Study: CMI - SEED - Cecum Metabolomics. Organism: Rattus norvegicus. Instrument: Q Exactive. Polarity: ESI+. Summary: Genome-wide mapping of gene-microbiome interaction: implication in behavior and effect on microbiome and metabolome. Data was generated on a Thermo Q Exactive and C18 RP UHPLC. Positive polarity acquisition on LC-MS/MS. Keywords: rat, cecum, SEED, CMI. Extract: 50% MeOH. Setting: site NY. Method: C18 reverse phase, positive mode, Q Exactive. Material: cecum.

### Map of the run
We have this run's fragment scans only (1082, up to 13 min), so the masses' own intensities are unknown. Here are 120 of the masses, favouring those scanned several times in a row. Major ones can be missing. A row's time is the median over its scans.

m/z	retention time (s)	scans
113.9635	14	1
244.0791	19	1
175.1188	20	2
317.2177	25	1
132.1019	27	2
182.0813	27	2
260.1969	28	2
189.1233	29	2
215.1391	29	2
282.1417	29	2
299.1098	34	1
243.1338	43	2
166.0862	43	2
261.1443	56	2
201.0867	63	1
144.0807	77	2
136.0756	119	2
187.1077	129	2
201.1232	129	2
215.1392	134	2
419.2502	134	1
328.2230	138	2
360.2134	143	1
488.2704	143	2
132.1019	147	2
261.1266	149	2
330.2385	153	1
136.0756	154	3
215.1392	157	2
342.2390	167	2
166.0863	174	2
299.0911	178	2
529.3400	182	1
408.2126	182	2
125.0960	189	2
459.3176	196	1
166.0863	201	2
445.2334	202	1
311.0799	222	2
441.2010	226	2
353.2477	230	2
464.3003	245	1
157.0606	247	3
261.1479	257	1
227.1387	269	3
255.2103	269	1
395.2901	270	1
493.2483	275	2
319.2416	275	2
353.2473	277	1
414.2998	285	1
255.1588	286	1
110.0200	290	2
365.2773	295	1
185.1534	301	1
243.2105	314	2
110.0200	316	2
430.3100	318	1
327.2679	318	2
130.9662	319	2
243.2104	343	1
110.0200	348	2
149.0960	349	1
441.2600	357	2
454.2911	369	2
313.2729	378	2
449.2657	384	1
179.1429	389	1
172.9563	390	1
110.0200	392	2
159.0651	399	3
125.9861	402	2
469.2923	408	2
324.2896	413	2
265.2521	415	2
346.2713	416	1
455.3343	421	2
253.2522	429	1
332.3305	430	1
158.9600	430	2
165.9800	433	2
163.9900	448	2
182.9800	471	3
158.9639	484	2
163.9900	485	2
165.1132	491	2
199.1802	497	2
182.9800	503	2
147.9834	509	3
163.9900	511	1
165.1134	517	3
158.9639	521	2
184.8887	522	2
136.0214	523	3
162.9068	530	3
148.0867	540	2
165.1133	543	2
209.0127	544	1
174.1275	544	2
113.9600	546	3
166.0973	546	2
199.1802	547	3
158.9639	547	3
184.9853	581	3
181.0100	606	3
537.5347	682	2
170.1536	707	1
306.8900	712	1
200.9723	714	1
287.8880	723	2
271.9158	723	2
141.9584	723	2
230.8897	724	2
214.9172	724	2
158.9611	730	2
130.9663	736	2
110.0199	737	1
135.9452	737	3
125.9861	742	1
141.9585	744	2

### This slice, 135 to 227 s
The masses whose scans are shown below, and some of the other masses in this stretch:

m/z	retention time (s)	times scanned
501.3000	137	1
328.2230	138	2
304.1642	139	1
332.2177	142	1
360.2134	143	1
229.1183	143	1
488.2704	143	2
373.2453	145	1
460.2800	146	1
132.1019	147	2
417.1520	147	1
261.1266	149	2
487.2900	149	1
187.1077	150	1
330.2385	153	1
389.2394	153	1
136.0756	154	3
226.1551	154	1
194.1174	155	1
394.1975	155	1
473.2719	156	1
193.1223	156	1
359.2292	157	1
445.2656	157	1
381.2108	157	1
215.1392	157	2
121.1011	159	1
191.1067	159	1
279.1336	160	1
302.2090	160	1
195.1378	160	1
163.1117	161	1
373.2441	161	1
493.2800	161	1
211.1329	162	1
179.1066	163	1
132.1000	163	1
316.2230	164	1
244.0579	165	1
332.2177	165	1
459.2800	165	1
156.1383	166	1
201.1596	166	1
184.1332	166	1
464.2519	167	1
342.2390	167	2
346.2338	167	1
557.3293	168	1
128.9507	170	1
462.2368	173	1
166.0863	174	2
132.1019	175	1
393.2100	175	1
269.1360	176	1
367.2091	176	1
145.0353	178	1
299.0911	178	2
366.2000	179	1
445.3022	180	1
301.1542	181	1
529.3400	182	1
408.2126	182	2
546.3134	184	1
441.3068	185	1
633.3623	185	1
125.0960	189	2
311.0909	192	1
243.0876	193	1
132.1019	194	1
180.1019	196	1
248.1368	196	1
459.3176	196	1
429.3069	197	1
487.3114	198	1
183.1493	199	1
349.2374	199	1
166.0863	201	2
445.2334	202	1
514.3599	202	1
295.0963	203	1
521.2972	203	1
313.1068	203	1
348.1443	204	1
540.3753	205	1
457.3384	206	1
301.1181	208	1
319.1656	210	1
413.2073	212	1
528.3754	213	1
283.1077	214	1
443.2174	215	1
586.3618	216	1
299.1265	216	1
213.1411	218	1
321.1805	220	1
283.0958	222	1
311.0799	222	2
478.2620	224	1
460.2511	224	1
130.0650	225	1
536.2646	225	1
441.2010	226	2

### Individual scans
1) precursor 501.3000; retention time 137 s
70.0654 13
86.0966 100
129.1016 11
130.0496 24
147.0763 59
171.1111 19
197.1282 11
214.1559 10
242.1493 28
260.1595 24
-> Likely formula C22H40N6O7 ([M+H]+, ion C22H41N6O7+). A better scan would help confirm this. (p = 0.75).
Peak formulas, by exact mass:
70.0654 C4H8N+
86.0966 C5H12N+
129.1016 C6H13N2O+
130.0496 C5H8NO3+
147.0763 C5H11N2O3+
197.1282 C10H17N2O2+
242.1493 C11H20N3O3+
260.1595 C11H22N3O4+
Structure candidates for C22H40N6O7 [M+H]+, most likely first:
0.08 CC(C)CC(NC(=O)C(N)CCC(N)=O)C(=O)NC(CC(C)C)C(=O)NC(CCC(N)=O)C(=O)O (in silico)
0.03 CCC(C)C(NC(=O)C(N)CCC(N)=O)C(=O)NC(CC(C)C)C(=O)NC(CCC(N)=O)C(=O)O (in silico)
0.89 something else

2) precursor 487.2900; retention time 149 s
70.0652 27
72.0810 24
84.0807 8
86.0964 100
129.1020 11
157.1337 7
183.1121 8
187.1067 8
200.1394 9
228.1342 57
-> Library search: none. Formula: undetermined. Fragments with one fitting formula: 157.1337 C8H17N2O+, 86.0964 C5H12N+, 84.0807 C5H10N+, 72.0810 C4H10N+, 70.0652 C4H8N+. Possible markers: 86.0964 (leucine or isoleucine immonium), 70.0652 (proline immonium).

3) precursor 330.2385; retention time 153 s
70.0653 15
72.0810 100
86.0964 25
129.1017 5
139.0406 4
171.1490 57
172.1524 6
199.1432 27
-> Likely formula C16H31N3O4 ([M+H]+, ion C16H32N3O4+). (p = 0.98).
Peak formulas, by exact mass:
70.0653 C4H8N+
72.0810 C4H10N+
86.0964 C5H12N+
129.1017 C6H13N2O+
171.1490 C9H19N2O+
199.1432 C10H19N2O2+
Structure candidates for C16H31N3O4 [M+H]+, most likely first:
0.29 Val-Val-Leu, CC(C)CC(NC(=O)C(NC(=O)C(N)C(C)C)C(C)C)C(=O)O
0.18 Val-Val-Ile, CCC(C)C(NC(=O)C(NC(=O)C(N)C(C)C)C(C)C)C(=O)O
0.53 something else

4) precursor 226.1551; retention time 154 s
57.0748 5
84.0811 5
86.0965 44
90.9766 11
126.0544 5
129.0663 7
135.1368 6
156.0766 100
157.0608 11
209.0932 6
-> Tentative composition C11H20N3O2+. This ion alone may not settle the call. (p = 0.72).
Peak formulas, by exact mass:
84.0811 C5H10N+
86.0965 C5H12N+
126.0544 C6H8NO2+
129.0663 C5H9N2O2+
156.0766 C6H10N3O2+

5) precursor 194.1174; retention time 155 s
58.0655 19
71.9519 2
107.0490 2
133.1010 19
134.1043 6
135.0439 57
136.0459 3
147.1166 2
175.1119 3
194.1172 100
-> [M]+ of C11H16NO2; best candidate, uncertain: (4-carboxyphenyl)methyl-trimethylazanium, C[N+](C)(C)Cc1ccc(C(=O)O)cc1. (p = 0.55).
Peak formulas, by exact mass:
58.0655 C3H8N+
107.0490 C7H7O+
133.1010 C10H13+
135.0439 C8H7O2+
194.1172 C11H16NO2+ (precursor)
Structure candidates for C11H16NO2 [M]+, most likely first:
0.55 (4-carboxyphenyl)methyl-trimethylazanium, C[N+](C)(C)Cc1ccc(C(=O)O)cc1
0.06 (3-carboxyphenyl)methyl-trimethylazanium, C[N+](C)(C)Cc1cccc(C(=O)O)c1
0.39 something else

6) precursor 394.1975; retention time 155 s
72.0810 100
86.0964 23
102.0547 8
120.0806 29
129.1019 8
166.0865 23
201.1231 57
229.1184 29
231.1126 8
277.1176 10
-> Tentatively Val-Glu-Phe, CC(C)C(N)C(=O)NC(CCC(=O)O)C(=O)NC(Cc1ccccc1)C(=O)O or a related isomer (C19H27N3O6, [M+H]+). (p = 0.70). Class: Carboxylic acids and derivatives.
Peak formulas, by exact mass:
72.0810 C4H10N+
86.0964 C5H12N+
102.0547 C4H8NO2+
120.0806 C8H10N+
129.1019 C6H13N2O+
166.0865 C9H12NO2+
201.1231 C9H17N2O3+
229.1184 C10H17N2O4+
231.1126 C13H15N2O2+
277.1176 C14H17N2O4+

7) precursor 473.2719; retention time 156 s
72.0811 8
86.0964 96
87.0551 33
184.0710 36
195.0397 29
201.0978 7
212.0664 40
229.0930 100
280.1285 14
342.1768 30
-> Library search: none. Formula: undetermined. Fragments with one fitting formula: 87.0551 C3H7N2O+, 86.0964 C5H12N+, 72.0811 C4H10N+.

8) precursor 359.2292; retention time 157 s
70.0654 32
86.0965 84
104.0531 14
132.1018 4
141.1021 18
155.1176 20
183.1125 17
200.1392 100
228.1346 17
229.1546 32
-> Tentatively Asn-Ile-Leu, CCC(C)C(NC(=O)C(N)CC(N)=O)C(=O)NC(CC(C)C)C(=O)O or a related isomer (C16H30N4O5, [M+H]+). (p = 0.52). Class: Polypeptides.
Peak formulas, by exact mass:
70.0654 C4H8N+
86.0965 C5H12N+
132.1018 C6H14NO2+
141.1021 C7H13N2O+
155.1176 C8H15N2O+
183.1125 C9H15N2O2+
200.1392 C9H18N3O2+
228.1346 C10H18N3O3+
229.1546 C11H21N2O3+

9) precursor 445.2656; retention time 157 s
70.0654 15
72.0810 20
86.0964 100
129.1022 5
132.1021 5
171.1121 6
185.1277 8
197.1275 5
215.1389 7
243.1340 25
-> Likely formula C20H36N4O7 ([M+H]+, ion C20H37N4O7+). (p = 0.83).
Peak formulas, by exact mass:
70.0654 C4H8N+
72.0810 C4H10N+
86.0964 C5H12N+
129.1022 C6H13N2O+
132.1021 C6H14NO2+
171.1121 C8H15N2O2+
185.1277 C9H17N2O2+
197.1275 C10H17N2O2+
215.1389 C10H19N2O3+
243.1340 C11H19N2O4+

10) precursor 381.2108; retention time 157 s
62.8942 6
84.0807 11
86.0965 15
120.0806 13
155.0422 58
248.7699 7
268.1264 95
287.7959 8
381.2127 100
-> Appears at about the same time as scan 8, and together they fit one molecule, C16H30N4O5, as [M+H]+ there and [M+Na]+ here. So this ion is probably C16H30N4NaO5+.
Peak formulas, by exact mass:
84.0807 C5H10N+
86.0965 C5H12N+
120.0806 C8H10N+
155.0422 C4H8N2NaO3+
268.1264 C10H19N3NaO4+
381.2127 C16H30N4NaO5+ (precursor)

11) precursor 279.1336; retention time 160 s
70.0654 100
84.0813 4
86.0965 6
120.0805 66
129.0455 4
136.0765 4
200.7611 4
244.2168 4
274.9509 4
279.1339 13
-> Tentatively prolyltyrosine, O=C(O)C(Cc1ccc(O)cc1)NC(=O)C1CCCN1 or a related isomer (C14H18N2O4, [M+H]+). (p = 0.52). Class: Carboxylic acids and derivatives.
Peak formulas, by exact mass:
70.0654 C4H8N+
84.0813 C5H10N+
86.0965 C5H12N+
120.0805 C8H10N+
279.1339 C14H19N2O4+ (precursor)
Structure candidates for C14H18N2O4 [M+H]+, most likely first:
0.37 prolyltyrosine, O=C(O)C(Cc1ccc(O)cc1)NC(=O)C1CCCN1
0.63 something else

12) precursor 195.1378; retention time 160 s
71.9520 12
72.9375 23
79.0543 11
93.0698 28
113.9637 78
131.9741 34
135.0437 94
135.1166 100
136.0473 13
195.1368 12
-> Likely formula C12H18O2 ([M+H]+, ion C12H19O2+).

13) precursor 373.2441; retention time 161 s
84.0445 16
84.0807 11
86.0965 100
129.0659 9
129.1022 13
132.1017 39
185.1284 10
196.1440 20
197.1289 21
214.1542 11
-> Likely formula C17H32N4O5 ([M+H]+, ion C17H33N4O5+). (p = 0.97).
Peak formulas, by exact mass:
84.0445 C4H6NO+
84.0807 C5H10N+
86.0965 C5H12N+
129.0659 C5H9N2O2+
129.1022 C6H13N2O+
132.1017 C6H14NO2+
185.1284 C9H17N2O2+
196.1440 C10H18N3O+
197.1289 C10H17N2O2+
214.1542 C10H20N3O2+
Structure candidates for C17H32N4O5 [M+H]+, most likely first:
0.08 Gln-Ile-Leu, CCC(C)C(NC(=O)C(N)CCC(N)=O)C(=O)NC(CC(C)C)C(=O)O
0.05 Gln-Leu-Ile, CCC(C)C(NC(=O)C(CC(C)C)NC(=O)C(N)CCC(N)=O)C(=O)O
0.05 Gln-Leu-Leu, CC(C)CC(NC(=O)C(CC(C)C)NC(=O)C(N)CCC(N)=O)C(=O)O
0.82 something else

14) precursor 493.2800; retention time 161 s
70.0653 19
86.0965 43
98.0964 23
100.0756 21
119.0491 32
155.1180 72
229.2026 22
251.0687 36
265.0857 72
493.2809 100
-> Tentatively O=C1C2c3cc(ccc3OC2c2ccc(O)cc2)C2CC(O)=NCCCN1CCCCNCCCN2 or a related isomer (C28H36N4O4, [M+H]+). (p = 0.51). Class: 2-arylbenzofuran flavonoids.
Peak formulas, by exact mass:
70.0653 C4H8N+
86.0965 C5H12N+
98.0964 C6H12N+
100.0756 C5H10NO+
119.0491 C8H7O+
155.1180 C8H15N2O+
229.2026 C11H25N4O+
251.0687 C14H9N3O2+•
265.0857 C17H13O3+
493.2809 C28H37N4O4+ (precursor)
Structure candidates for C28H36N4O4 [M+H]+, most likely first:
0.37 O=C1C2c3cc(ccc3OC2c2ccc(O)cc2)C2CC(O)=NCCCN1CCCCNCCCN2
0.08 O=C1CC2NCCCCNCCCN(CCCN1)C(=O)C1c3cc2ccc3OC1c1ccc(O)cc1
0.08 O=C1CC2NCCCNCCCCN(CCCN1)C(=O)C=Cc1ccc(O)c(c1)Oc1ccc2cc1
0.06 O=C1CC2NCCCNCCCCN(CCCN1)C(=O)C1c3c(cccc32)OC1c1ccc(O)cc1
0.41 something else

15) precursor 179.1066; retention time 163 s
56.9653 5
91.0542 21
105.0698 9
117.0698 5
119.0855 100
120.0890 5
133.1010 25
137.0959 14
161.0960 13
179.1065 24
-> Likely formula C11H14O2 ([M+H]+, ion C11H15O2+). (p = 0.79).
Peak formulas, by exact mass:
91.0542 C7H7+
105.0698 C8H9+
117.0698 C9H9+
119.0855 C9H11+
133.1010 C10H13+
137.0959 C9H13O+
161.0960 C11H13O+
179.1065 C11H15O2+ (precursor)

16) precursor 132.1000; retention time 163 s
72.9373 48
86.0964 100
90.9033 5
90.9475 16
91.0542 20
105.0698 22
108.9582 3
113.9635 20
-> Likely formula C6H13NO2 ([M+H]+, ion C6H14NO2+). Some main peaks are unassigned, so the spectrum may be mixed.

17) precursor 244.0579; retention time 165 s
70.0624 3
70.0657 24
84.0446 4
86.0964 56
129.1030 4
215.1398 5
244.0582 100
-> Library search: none. Candidate ion formulas, none certain: C6H15NO7P+, score 0.64. If C6H15NO7P+: assigned ions: 86.0964 C5H12N+, 84.0446 C4H6NO+, 70.0657 C4H8N+.

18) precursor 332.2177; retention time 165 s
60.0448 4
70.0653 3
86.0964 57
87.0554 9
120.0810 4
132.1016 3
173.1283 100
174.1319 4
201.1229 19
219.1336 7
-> Likely formula C15H29N3O5 ([M+H]+, ion C15H30N3O5+). (p = 0.98). Class: Carboxylic acids and derivatives.
Peak formulas, by exact mass:
86.0964 C5H12N+
87.0554 C3H7N2O+
173.1283 C8H17N2O2+
201.1229 C9H17N2O3+
219.1336 C9H19N2O4+
Structure candidates for C15H29N3O5 [M+H]+, most likely first:
0.16 Ser-Ile-Ile, CCC(C)C(NC(=O)C(NC(=O)C(N)CO)C(C)CC)C(=O)O
0.10 Ser-Ile-Leu, CCC(C)C(NC(=O)C(N)CO)C(=O)NC(CC(C)C)C(=O)O
0.04 Ser-Leu-Leu, CC(C)CC(NC(=O)C(CC(C)C)NC(=O)C(N)CO)C(=O)O
0.04 Ser-Leu-Ile, CCC(C)C(NC(=O)C(CC(C)C)NC(=O)C(N)CO)C(=O)O
0.66 something else

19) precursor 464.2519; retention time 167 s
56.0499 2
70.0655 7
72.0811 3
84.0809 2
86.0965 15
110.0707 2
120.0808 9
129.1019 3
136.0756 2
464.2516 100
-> Likely formula C25H35N3O4 ([M+Na]+, ion C25H35N3NaO4+). (p = 0.84). Class: Phenols. This ion alone may not settle the call.
Peak formulas, by exact mass:
56.0499 C3H6N+
70.0655 C4H8N+
72.0811 C4H10N+
84.0809 C5H10N+
86.0965 C5H12N+
110.0707 C5H8N3+
120.0808 C8H10N+
129.1019 C6H13N2O+
136.0756 C8H10NO+
464.2516 C25H35N3NaO4+ (precursor)

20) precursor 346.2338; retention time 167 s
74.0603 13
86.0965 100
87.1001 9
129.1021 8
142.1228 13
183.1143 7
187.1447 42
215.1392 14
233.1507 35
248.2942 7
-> Likely formula C16H31N3O5 ([M+H]+, ion C16H32N3O5+). (p = 0.95). Class: Polypeptides.
Peak formulas, by exact mass:
74.0603 C3H8NO+
86.0965 C5H12N+
129.1021 C6H13N2O+
142.1228 C8H16NO+
187.1447 C9H19N2O2+
215.1392 C10H19N2O3+
233.1507 C10H21N2O4+
Structure candidates for C16H31N3O5 [M+H]+, most likely first:
0.13 Thr-Ile-Ile, CCC(C)C(NC(=O)C(NC(=O)C(N)C(C)O)C(C)CC)C(=O)O
0.07 Thr-Ile-Leu, CCC(C)C(NC(=O)C(N)C(C)O)C(=O)NC(CC(C)C)C(=O)O
0.05 Thr-Leu-Ile, CCC(C)C(NC(=O)C(CC(C)C)NC(=O)C(N)C(C)O)C(=O)O
0.75 something else

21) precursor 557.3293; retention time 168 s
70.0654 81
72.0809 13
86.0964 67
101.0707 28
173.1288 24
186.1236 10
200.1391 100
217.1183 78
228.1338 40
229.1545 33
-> Likely formula C25H44N6O8 ([M+H]+, ion C25H45N6O8+). (p = 0.87). Class: Polypeptides. A better scan would help confirm this.
Peak formulas, by exact mass:
70.0654 C4H8N+
72.0809 C4H10N+
86.0964 C5H12N+
101.0707 C4H9N2O+
173.1288 C8H17N2O2+
186.1236 C8H16N3O2+
200.1391 C9H18N3O2+
217.1183 C9H17N2O4+
228.1338 C10H18N3O3+
229.1545 C11H21N2O3+

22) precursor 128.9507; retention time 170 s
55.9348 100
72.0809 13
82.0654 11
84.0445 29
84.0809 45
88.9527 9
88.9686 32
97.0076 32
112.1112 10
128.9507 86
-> Reads as inorganic or metal-containing ion. (p = 0.80)

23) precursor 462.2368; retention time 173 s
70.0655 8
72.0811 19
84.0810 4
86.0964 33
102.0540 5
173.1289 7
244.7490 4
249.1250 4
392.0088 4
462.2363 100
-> Likely formula C25H33N3O4 ([M+Na]+, ion C25H33N3NaO4+). This ion alone may not settle the call. (p = 0.72).
Peak formulas, by exact mass:
70.0655 C4H8N+
72.0811 C4H10N+
84.0810 C5H10N+
86.0964 C5H12N+
102.0540 C4H8NO2+
173.1289 C8H17N2O2+
249.1250 C16H18NaO+
462.2363 C25H33N3NaO4+ (precursor)

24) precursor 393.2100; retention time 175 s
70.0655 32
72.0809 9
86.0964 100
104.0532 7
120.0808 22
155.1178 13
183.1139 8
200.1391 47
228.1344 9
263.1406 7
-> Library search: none. Formula: undetermined. Fragments with one fitting formula: 155.1178 C8H15N2O+, 120.0808 C8H10N+, 86.0964 C5H12N+, 72.0809 C4H10N+, 70.0655 C4H8N+. Possible markers: 120.0808 (phenylalanine immonium), 86.0964 (leucine or isoleucine immonium), 70.0655 (proline immonium).

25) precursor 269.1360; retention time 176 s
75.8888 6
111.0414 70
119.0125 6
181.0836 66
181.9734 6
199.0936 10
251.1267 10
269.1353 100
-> Tentative composition C12H22NaO5+. (p = 0.69).
Peak formulas, by exact mass:
111.0414 C4H8NaO2+
181.0836 C8H14NaO3+
199.0936 C8H16NaO4+
269.1353 C12H22NaO5+ (precursor)

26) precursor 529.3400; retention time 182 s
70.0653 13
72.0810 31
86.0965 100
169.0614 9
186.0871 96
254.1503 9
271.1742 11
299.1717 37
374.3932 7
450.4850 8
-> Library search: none. Formula: undetermined. Fragments with one fitting formula: 86.0965 C5H12N+, 72.0810 C4H10N+, 70.0653 C4H8N+. Possible markers: 86.0965 (leucine or isoleucine immonium).

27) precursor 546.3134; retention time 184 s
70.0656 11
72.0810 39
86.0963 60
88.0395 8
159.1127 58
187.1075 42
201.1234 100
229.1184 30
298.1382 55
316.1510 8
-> Likely formula C24H43N5O9 ([M+H]+, ion C24H44N5O9+). (p = 0.97).
Peak formulas, by exact mass:
70.0656 C4H8N+
72.0810 C4H10N+
86.0963 C5H12N+
88.0395 C3H6NO2+
159.1127 C7H15N2O2+
187.1075 C8H15N2O3+
201.1234 C9H17N2O3+
229.1184 C10H17N2O4+
298.1382 C13H20N3O5+
316.1510 C13H22N3O6+

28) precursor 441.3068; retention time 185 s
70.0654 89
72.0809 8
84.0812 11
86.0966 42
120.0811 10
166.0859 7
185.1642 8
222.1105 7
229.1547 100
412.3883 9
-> Likely formula C22H40N4O5 ([M+H]+, ion C22H41N4O5+). (p = 0.96).
Peak formulas, by exact mass:
70.0654 C4H8N+
72.0809 C4H10N+
84.0812 C5H10N+
86.0966 C5H12N+
120.0811 C8H10N+
166.0859 C9H12NO2+
185.1642 C10H21N2O+
229.1547 C11H21N2O3+
Structure candidates for C22H40N4O5 [M+H]+, most likely first:
0.13 CCC(C)C(N)C(=O)NC(C(=O)N1CCCC1C(=O)NC(C(=O)O)C(C)CC)C(C)C (in silico)
0.87 something else

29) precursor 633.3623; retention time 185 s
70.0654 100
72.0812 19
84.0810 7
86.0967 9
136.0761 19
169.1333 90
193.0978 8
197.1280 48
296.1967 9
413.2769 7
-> Likely formula C31H48N6O8 ([M+H]+, ion C31H49N6O8+). (p = 0.92). Class: Polypeptides.
Peak formulas, by exact mass:
70.0654 C4H8N+
72.0812 C4H10N+
84.0810 C5H10N+
86.0967 C5H12N+
136.0761 C8H10NO+
169.1333 C9H17N2O+
193.0978 C10H13N2O2+
197.1280 C10H17N2O2+
296.1967 C15H26N3O3+
Structure candidates for C31H48N6O8 [M+H]+, most likely first:
0.22 CC(C)C(NC(=O)C(NC(=O)C(NC(=O)C1CCCN1C(=O)C(Cc1ccc(O)cc1)NC(=O)CN)C(C)C)C(C)C)C(=O)O (in silico)
0.78 something else

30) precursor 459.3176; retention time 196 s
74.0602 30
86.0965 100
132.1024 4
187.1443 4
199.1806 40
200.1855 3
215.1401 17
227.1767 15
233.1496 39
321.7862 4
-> Likely formula C22H42N4O6 ([M+H]+, ion C22H43N4O6+). (p = 0.99). Class: Polypeptides.
Peak formulas, by exact mass:
74.0602 C3H8NO+
86.0965 C5H12N+
187.1443 C9H19N2O2+
199.1806 C11H23N2O+
233.1496 C10H21N2O4+

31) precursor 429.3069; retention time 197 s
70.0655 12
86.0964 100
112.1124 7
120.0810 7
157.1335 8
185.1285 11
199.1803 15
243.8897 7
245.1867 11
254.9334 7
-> Likely formula C21H40N4O5 ([M+H]+, ion C21H41N4O5+). (p = 0.97).
Peak formulas, by exact mass:
70.0655 C4H8N+
86.0964 C5H12N+
112.1124 C7H14N+
120.0810 C8H10N+
157.1335 C8H17N2O+
185.1285 C9H17N2O2+
199.1803 C11H23N2O+
245.1867 C12H25N2O3+

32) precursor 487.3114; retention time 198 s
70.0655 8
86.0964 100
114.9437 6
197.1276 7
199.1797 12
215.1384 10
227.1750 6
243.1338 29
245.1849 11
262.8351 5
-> Composition C23H43N4O7+; not identified further. (p = 1.00).
Peak formulas, by exact mass:
70.0655 C4H8N+
86.0964 C5H12N+
197.1276 C10H17N2O2+
199.1797 C11H23N2O+
215.1384 C10H19N2O3+
227.1750 C12H23N2O2+
243.1338 C11H19N2O4+
245.1849 C12H25N2O3+

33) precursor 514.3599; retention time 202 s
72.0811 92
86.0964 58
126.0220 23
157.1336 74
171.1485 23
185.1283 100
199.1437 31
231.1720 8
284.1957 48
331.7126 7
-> Likely formula C25H47N5O6 ([M+H]+, ion C25H48N5O6+). (p = 0.97).
Peak formulas, by exact mass:
72.0811 C4H10N+
86.0964 C5H12N+
157.1336 C8H17N2O+
171.1485 C9H19N2O+
185.1283 C9H17N2O2+
199.1437 C10H19N2O2+
284.1957 C14H26N3O3+

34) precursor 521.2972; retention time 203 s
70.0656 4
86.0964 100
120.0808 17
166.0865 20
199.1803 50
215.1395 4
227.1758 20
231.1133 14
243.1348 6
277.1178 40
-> Composition C26H41N4O7+; not identified further. (p = 1.00).
Peak formulas, by exact mass:
86.0964 C5H12N+
120.0808 C8H10N+
166.0865 C9H12NO2+
199.1803 C11H23N2O+
215.1395 C10H19N2O3+
227.1758 C12H23N2O2+
231.1133 C13H15N2O2+
243.1348 C11H19N2O4+
277.1178 C14H17N2O4+

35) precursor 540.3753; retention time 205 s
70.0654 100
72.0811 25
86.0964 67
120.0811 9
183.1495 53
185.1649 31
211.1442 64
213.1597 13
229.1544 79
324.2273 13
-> Likely formula C27H49N5O6 ([M+H]+, ion C27H50N5O6+). (p = 0.94).
Peak formulas, by exact mass:
70.0654 C4H8N+
72.0811 C4H10N+
86.0964 C5H12N+
120.0811 C8H10N+
183.1495 C10H19N2O+
185.1649 C10H21N2O+
211.1442 C11H19N2O2+
213.1597 C11H21N2O2+
229.1544 C11H21N2O3+
324.2273 C17H30N3O3+

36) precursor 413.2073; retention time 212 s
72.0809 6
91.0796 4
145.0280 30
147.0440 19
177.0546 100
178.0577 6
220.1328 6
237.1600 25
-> Likely formula C23H28N2O5 ([M+H]+, ion C23H29N2O5+). (p = 0.91). Class: Cinnamic acids and derivatives.
Peak formulas, by exact mass:
72.0809 C4H10N+
145.0280 C9H5O2+
147.0440 C9H7O2+
177.0546 C10H9O3+
220.1328 C13H18NO2+
237.1600 C13H21N2O2+
Structure candidates for C23H28N2O5 [M+H]+, most likely first:
0.16 COc1cc(C=CC(=O)NCCCCNC(=O)CCc2ccc(O)cc2)ccc1O (in silico)
0.04 COc1cc(C=CC(=O)N(CCCCN)C(=O)CCc2ccc(O)cc2)ccc1O (in silico)
0.80 something else

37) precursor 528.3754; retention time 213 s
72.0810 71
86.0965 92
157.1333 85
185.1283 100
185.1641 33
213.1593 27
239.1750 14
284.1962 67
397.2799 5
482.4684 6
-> Likely formula C26H49N5O6 ([M+H]+, ion C26H50N5O6+). (p = 0.99). Class: Carboxylic acids and derivatives.
Peak formulas, by exact mass:
72.0810 C4H10N+
86.0965 C5H12N+
157.1333 C8H17N2O+
185.1283 C9H17N2O2+
185.1641 C10H21N2O+
213.1593 C11H21N2O2+
239.1750 C13H23N2O2+
284.1962 C14H26N3O3+
397.2799 C20H37N4O4+

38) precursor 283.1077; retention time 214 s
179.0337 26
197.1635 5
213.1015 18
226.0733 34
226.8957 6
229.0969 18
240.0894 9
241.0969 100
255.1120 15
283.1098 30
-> Tentative composition C16H15N2O3+. This ion alone may not settle the call. (p = 0.71).
Peak formulas, by exact mass:
213.1015 C13H13N2O+
226.0733 C13H10N2O2+•
229.0969 C13H13N2O2+
241.0969 C14H13N2O2+
255.1120 C15H15N2O2+
283.1098 C16H15N2O3+ (precursor)

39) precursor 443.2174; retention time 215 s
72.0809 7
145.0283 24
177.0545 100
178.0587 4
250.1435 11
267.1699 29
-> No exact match. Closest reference: Diferuloyl putrescine, COc1cc(C=CC(=O)NCCCCNC(=O)C=Cc2ccc(O)c(OC)c2)ccc1O ([M+H]+ 441.2020), shifted by +2.0157 (+H2). So [M+H]+ of C24H30N2O6. Suggests two more hydrogens (a reduced form). The link is tentative.
Peak formulas, by exact mass:
145.0283 C9H5O2+
177.0545 C10H9O3+
250.1435 C14H20NO3+
267.1699 C14H23N2O3+

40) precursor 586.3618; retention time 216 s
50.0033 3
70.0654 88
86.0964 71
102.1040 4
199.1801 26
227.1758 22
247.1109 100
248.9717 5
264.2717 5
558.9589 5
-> Likely formula C28H51N5O6S ([M+H]+, ion C28H52N5O6S+). (p = 0.97). Class: Polypeptides.
Peak formulas, by exact mass:
70.0654 C4H8N+
86.0964 C5H12N+
199.1801 C11H23N2O+
227.1758 C12H23N2O2+

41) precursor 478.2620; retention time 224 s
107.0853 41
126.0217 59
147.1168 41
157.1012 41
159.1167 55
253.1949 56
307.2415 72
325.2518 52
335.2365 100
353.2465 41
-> Composition C26H40NO5S+; not identified further. (p = 1.00). Class: Steroids and steroid derivatives.
Peak formulas, by exact mass:
107.0853 C8H11+
126.0217 C2H8NO3S+
147.1168 C11H15+
157.1012 C12H13+
159.1167 C12H15+
253.1949 C19H25+
307.2415 C23H31+
325.2518 C23H33O+
335.2365 C24H31O+
353.2465 C24H33O2+

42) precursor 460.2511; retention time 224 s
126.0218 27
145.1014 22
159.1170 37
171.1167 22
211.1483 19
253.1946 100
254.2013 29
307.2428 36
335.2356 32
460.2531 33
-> Tentative composition C26H38NO4S+. (p = 0.69).
Peak formulas, by exact mass:
126.0218 C2H8NO3S+
145.1014 C11H13+
159.1170 C12H15+
171.1167 C13H15+
211.1483 C16H19+
253.1946 C19H25+
307.2428 C23H31+
335.2356 C24H31O+
460.2531 C26H38NO4S+ (precursor)
Structure candidates for C26H41NO6S [M+H-2H2O]+, most likely first:
0.10 CC(C=CC(=O)NCCS(=O)(=O)O)C1CCC2C3C(O)C=C4CC(O)CCC4(C)C3CCC12C (in silico)
0.90 something else

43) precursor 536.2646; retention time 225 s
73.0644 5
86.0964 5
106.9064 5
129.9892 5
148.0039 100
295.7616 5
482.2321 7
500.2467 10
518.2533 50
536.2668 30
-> Likely formula C26H43NO7S ([M+Na]+, ion C26H43NNaO7S+). (p = 0.96). Class: Steroids and steroid derivatives.
Peak formulas, by exact mass:
73.0644 C4H9O+
86.0964 C5H12N+
148.0039 C2H7NNaO3S+
518.2533 C26H41NNaO6S+
536.2668 C26H43NNaO7S+ (precursor)
Structure candidates for C26H43NO7S [M+Na]+, most likely first:
0.10 7-oxo-taurodeoxycholate, CC(CCC(=O)NCCS(=O)(=O)O)C1CCC2C3C(=O)CC4CC(O)CCC4(C)C3CC(O)C12C
0.90 something else

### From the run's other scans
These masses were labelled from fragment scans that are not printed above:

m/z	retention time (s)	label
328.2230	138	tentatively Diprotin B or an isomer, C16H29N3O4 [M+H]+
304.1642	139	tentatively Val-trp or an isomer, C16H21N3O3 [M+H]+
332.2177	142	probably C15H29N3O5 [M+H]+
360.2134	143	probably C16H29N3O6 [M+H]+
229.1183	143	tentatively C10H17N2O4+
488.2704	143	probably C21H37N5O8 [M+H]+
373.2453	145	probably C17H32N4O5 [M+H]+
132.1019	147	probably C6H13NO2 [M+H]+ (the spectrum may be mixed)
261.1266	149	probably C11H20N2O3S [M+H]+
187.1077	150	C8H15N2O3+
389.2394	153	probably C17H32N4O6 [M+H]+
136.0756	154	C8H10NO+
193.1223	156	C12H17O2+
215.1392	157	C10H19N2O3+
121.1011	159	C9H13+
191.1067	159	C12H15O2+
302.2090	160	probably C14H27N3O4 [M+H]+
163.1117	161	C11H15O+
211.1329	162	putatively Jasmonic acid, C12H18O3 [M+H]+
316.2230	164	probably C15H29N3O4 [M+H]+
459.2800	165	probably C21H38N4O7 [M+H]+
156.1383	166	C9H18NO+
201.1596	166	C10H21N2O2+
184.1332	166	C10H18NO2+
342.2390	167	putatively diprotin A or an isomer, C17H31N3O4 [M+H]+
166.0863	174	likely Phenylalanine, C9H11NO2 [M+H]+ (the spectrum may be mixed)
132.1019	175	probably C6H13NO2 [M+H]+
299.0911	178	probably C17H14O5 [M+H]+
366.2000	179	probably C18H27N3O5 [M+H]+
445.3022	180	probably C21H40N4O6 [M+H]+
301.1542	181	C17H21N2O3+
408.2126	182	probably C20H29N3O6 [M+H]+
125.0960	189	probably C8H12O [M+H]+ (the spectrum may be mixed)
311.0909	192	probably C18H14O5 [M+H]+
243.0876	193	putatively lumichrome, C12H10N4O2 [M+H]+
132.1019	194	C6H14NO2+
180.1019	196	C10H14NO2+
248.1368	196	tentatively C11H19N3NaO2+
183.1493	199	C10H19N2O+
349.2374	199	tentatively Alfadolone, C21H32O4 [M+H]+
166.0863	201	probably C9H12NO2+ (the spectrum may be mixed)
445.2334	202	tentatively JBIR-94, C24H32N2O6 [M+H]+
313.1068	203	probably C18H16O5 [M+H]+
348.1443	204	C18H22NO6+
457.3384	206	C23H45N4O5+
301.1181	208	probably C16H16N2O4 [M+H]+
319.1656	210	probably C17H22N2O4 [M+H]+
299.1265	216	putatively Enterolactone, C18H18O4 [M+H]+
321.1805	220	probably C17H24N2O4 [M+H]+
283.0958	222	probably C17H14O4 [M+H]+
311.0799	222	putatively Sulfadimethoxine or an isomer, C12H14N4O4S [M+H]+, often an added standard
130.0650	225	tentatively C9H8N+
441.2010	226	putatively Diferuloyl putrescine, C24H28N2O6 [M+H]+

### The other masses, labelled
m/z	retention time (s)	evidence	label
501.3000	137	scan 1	probably C22H40N6O7 [M+H]+
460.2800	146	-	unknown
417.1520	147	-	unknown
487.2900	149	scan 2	unknown
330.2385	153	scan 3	probably C16H31N3O4 [M+H]+
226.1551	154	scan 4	tentatively C11H20N3O2+
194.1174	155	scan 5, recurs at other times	tentatively (4-carboxyphenyl)methyl-trimethylazanium, C11H16NO2 [M]+, usually a lab contaminant (perhaps background, or a peak's tail)
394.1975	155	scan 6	tentatively Val-Glu-Phe or an isomer, C19H27N3O6 [M+H]+
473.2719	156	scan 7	unknown
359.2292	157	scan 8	tentatively Asn-Ile-Leu or an isomer, C16H30N4O5 [M+H]+
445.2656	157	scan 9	probably C20H36N4O7 [M+H]+
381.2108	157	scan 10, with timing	probably [M+Na]+ of the molecule that gives 359.2292 (tentatively Asn-Ile-Leu or an isomer)
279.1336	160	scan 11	tentatively prolyltyrosine or an isomer, C14H18N2O4 [M+H]+
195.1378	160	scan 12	probably C12H18O2 [M+H]+
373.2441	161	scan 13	probably C17H32N4O5 [M+H]+
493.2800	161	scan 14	tentatively O=C1C2c3cc(ccc3OC2c2ccc(O)cc2)C2CC(O)=NCCCN1CCCCNCCCN2 or an isomer, C28H36N4O4 [M+H]+
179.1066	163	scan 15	probably C11H14O2 [M+H]+
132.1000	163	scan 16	probably C6H13NO2 [M+H]+ (the spectrum may be mixed)
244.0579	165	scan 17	unknown
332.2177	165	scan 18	probably C15H29N3O5 [M+H]+
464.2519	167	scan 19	probably C25H35N3O4 [M+Na]+
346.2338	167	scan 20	probably C16H31N3O5 [M+H]+
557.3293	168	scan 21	probably C25H44N6O8 [M+H]+
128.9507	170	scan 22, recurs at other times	probably an inorganic or metal-containing ion (perhaps background, or a peak's tail)
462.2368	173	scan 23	probably C25H33N3O4 [M+Na]+
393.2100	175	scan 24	unknown
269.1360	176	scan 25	tentatively C12H22NaO5+
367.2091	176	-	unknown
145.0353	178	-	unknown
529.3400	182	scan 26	unknown
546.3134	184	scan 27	probably C24H43N5O9 [M+H]+
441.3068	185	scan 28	probably C22H40N4O5 [M+H]+
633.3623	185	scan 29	probably C31H48N6O8 [M+H]+
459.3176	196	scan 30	probably C22H42N4O6 [M+H]+
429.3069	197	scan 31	probably C21H40N4O5 [M+H]+
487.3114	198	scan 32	C23H43N4O7+
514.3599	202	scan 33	probably C25H47N5O6 [M+H]+
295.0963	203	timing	probably [M+H-H2O]+ of the molecule that gives 313.1068 (C18H16O5)
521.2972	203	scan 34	C26H41N4O7+
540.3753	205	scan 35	probably C27H49N5O6 [M+H]+
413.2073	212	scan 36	probably C23H28N2O5 [M+H]+
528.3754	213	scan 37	probably C26H49N5O6 [M+H]+
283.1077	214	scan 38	tentatively C16H15N2O3+
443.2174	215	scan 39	probably C24H30N2O6 [M+H]+
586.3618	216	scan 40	probably C28H51N5O6S [M+H]+
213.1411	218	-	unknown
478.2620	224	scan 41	C26H40NO5S+
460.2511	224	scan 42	tentatively C26H38NO4S+
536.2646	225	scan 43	probably C26H43NO7S [M+Na]+

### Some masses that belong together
- At 157 s, 2 masses probably come from one molecule, tentatively Asn-Ile-Leu or an isomer (C16H30N4O5): 359.2292 [M+H]+ and 381.2108 [M+Na]+.
- At 203 s, 2 masses probably come from one molecule, C18H16O5: 313.1068 [M+H]+ and 295.0963 [M+H-H2O]+.